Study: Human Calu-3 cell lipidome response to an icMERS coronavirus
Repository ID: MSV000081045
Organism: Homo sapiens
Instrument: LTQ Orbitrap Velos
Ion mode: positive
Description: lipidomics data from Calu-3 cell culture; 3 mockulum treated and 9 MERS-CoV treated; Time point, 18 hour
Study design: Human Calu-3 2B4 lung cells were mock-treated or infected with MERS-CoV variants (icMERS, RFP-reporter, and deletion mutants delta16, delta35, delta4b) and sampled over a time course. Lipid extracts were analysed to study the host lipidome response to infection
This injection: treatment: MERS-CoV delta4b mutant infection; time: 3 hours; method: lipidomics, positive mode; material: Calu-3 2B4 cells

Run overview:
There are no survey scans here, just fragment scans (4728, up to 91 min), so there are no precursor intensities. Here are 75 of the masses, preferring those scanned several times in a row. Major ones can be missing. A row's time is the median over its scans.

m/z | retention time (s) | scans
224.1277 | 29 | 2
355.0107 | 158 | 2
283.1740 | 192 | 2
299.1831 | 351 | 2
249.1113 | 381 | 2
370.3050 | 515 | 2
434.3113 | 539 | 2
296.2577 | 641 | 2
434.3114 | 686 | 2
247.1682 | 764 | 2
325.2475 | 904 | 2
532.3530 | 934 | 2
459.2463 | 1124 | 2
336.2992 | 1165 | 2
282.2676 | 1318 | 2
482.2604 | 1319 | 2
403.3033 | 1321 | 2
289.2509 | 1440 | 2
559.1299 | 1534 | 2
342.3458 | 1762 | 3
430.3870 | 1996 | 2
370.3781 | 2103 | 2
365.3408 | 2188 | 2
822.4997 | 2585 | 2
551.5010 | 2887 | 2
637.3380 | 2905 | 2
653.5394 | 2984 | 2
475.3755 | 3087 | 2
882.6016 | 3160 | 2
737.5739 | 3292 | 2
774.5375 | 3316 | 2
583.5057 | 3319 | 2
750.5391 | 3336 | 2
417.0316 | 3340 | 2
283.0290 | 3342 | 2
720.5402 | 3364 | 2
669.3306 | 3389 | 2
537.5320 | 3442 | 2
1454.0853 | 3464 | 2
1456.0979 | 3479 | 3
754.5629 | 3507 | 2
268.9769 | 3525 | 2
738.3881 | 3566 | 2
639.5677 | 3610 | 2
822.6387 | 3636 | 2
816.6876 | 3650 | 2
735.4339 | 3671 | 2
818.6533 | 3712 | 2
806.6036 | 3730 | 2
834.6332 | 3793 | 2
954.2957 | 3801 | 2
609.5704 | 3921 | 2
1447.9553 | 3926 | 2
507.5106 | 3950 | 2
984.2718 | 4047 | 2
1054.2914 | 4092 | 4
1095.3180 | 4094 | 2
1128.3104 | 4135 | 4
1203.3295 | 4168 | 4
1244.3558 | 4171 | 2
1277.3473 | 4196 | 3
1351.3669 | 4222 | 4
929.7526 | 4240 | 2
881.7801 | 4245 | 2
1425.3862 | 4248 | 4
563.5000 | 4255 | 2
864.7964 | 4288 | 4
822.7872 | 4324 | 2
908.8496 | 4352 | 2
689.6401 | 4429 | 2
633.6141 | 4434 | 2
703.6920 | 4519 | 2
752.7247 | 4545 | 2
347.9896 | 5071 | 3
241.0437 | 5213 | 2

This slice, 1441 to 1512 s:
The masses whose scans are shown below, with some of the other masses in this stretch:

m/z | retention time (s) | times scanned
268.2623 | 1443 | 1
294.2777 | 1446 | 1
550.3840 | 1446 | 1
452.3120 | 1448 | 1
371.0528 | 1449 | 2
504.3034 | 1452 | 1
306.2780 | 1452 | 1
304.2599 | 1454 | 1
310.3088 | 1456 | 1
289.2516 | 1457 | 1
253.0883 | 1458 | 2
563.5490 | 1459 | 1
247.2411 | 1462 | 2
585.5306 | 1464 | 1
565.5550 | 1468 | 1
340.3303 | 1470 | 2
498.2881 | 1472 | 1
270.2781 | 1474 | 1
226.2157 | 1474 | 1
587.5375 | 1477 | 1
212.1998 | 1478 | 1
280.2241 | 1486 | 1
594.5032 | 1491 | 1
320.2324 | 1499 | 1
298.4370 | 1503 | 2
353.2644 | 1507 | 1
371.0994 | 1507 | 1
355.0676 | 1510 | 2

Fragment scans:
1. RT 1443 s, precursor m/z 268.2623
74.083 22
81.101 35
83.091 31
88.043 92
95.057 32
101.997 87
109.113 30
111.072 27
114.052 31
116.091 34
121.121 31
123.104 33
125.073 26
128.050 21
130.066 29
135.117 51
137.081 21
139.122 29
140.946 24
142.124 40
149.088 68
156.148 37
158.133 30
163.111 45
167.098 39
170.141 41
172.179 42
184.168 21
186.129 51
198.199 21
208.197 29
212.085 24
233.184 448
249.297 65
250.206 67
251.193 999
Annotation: Best ion formula, uncertain: C17H34NO+. This scan alone may not settle the call. Some main peaks are unassigned, so the spectrum may be mixed.

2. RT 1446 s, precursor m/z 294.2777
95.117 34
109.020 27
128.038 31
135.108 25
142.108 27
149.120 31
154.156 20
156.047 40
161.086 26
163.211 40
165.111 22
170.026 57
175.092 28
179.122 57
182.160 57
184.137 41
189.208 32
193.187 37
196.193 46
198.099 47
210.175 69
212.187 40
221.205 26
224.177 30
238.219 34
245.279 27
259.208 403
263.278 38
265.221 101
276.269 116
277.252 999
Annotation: Ion C19H36NO+, likely [M+H]+ of C19H35NO; structure open. Estimated probability 0.70.
Chance of each structure: 11-butyl-2-pent-4-enyl-1-azaspiro[5.5]undecan-10-ol, C=CCCCC1CCCC2(CCCC(O)C2CCCC)N1 as [M+H]+ 0.19; 7-(2-amino-6-hexylcyclohexyl)heptanoic acid, CCCCCCC1CCCC(N)C1CCCCCCC(=O)O as [M+H-H2O]+ 0.10; other 0.71
Fragment ions: 276.269 = C19H34N+ loss of H2O; 277.252 = C19H33O+ loss of NH3

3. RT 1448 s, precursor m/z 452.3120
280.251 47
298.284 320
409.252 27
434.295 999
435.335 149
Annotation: The ion is C22H47NO6P+. This scan alone may not settle the call.

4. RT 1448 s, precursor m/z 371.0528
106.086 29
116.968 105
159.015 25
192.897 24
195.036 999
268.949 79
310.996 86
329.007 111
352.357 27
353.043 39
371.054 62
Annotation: Reads as metal adduct ion. Estimated probability 0.78.

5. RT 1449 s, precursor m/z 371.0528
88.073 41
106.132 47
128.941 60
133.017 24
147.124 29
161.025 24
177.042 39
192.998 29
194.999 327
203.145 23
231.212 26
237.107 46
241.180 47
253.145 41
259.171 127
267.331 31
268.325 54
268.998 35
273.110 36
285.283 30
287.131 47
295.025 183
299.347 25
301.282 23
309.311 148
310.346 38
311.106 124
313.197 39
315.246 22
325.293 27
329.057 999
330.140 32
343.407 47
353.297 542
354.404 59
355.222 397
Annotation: Reads as metal adduct ion. This scan alone may not settle the call. Estimated probability 0.76.

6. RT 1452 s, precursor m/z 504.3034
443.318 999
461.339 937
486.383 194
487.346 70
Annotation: Best ion formula, uncertain: C23H48NNaO7P+. This scan alone may not settle the call. Some main peaks are unassigned, so the spectrum may be mixed.

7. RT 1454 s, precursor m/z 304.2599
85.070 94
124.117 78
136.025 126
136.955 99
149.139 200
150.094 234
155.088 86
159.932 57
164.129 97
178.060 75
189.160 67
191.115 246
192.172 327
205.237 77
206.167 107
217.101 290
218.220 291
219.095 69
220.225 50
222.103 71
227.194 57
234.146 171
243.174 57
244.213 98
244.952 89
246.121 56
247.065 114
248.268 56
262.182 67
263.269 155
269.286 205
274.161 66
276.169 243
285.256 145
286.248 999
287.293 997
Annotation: Best ion formula, uncertain: C18H35NNaO+. This ion alone may not settle the call. Some main peaks are unassigned, so the spectrum may be mixed.

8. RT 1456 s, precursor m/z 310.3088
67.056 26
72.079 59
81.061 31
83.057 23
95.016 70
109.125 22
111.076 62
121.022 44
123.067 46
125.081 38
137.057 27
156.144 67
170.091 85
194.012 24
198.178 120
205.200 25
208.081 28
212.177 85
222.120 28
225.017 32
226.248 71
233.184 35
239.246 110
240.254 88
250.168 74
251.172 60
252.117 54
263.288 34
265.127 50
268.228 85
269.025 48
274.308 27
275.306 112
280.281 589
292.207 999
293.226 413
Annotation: Best ion formula, uncertain: C20H40NO+. Some main peaks are unassigned, so the spectrum may be mixed.

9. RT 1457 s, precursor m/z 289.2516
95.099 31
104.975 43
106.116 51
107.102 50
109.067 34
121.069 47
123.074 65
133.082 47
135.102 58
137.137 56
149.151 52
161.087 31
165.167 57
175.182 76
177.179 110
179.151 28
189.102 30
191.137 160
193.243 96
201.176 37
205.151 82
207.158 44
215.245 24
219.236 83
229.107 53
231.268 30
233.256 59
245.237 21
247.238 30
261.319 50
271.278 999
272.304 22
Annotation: The ion is C20H33O+. This scan alone may not settle the call. Some main peaks are unassigned, so the spectrum may be mixed.

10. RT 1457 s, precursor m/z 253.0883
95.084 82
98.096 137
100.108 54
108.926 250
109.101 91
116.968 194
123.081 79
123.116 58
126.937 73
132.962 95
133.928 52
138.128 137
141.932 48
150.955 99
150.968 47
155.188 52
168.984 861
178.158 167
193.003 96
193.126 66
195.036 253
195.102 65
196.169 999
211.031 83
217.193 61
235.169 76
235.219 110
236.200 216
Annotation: Small ions: 123.116 C9H15+, 123.081 C8H11O+, 109.101 C8H13+. No confident formula. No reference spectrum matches.

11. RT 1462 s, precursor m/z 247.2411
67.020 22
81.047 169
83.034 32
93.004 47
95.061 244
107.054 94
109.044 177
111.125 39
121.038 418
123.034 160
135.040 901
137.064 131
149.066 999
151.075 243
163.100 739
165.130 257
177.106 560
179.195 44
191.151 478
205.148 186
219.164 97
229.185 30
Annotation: The ion is C18H31+. This scan alone may not settle the call. Some main peaks are unassigned, so the spectrum may be mixed.

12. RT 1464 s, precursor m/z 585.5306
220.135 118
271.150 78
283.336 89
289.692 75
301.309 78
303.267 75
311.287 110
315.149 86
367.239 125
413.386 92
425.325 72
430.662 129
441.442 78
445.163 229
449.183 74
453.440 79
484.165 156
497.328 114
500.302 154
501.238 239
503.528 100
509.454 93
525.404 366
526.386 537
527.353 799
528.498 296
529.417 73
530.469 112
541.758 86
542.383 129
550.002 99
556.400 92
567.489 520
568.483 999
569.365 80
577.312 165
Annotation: Best ion formula, uncertain: C36H70N2NaO2+. This ion alone may not settle the call. Some main peaks are unassigned, so the spectrum may be mixed.

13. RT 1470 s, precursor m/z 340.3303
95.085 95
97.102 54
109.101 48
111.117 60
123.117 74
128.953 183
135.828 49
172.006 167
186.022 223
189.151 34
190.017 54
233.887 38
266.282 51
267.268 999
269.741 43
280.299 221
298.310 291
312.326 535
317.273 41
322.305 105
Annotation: Small ions: 123.117 C9H15+, 111.117 C8H15+, 97.102 C7H13+, 95.085 C7H11+. Tentative formulas, best first: C20H42N3O+, score 0.48. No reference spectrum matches.

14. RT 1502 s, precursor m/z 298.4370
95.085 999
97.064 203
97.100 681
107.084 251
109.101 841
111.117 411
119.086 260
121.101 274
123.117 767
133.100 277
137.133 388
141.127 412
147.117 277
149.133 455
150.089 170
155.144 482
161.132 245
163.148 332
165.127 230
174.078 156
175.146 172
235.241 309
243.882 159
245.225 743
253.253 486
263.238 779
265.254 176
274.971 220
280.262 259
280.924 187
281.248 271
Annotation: Small ions: 97.100 C7H13+, 95.085 C7H11+. No confident formula. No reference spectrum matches.

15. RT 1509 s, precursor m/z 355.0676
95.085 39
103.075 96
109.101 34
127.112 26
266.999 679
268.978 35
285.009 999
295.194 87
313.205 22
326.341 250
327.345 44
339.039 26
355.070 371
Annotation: Reads as siloxane background ion. Estimated probability 0.95.

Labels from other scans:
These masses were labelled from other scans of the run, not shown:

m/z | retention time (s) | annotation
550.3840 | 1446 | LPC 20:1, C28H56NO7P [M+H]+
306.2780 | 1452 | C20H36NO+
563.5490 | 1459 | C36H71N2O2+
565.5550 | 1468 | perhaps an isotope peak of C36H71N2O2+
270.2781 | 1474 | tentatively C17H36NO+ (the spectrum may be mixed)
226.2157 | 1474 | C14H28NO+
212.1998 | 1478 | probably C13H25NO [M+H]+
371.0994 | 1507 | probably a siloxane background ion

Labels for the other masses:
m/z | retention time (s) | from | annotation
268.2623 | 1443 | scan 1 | tentatively C17H34NO+ (the spectrum may be mixed)
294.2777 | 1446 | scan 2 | probably C19H35NO [M+H]+
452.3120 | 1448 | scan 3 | probably C22H47NO6P+
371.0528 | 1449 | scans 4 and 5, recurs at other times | probably a metal adduct ion (perhaps background, or a peak's tail)
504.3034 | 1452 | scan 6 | tentatively C23H48NNaO7P+ (the spectrum may be mixed)
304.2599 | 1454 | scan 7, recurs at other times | tentatively C18H35NNaO+ (the spectrum may be mixed) (perhaps background, or a peak's tail)
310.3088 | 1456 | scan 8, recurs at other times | tentatively C20H40NO+ (the spectrum may be mixed) (perhaps background, or a peak's tail)
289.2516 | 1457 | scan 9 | probably C20H33O+ (the spectrum may be mixed)
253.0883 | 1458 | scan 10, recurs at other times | unknown (perhaps background, or a peak's tail)
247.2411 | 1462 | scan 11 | probably C18H31+ (the spectrum may be mixed)
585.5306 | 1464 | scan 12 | tentatively C36H70N2NaO2+ (the spectrum may be mixed)
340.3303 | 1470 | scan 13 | unknown
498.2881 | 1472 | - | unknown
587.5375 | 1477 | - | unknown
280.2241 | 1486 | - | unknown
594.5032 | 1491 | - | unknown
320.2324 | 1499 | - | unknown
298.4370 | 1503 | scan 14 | unknown
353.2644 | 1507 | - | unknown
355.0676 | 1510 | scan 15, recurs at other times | probably a siloxane background ion (perhaps background, or a peak's tail)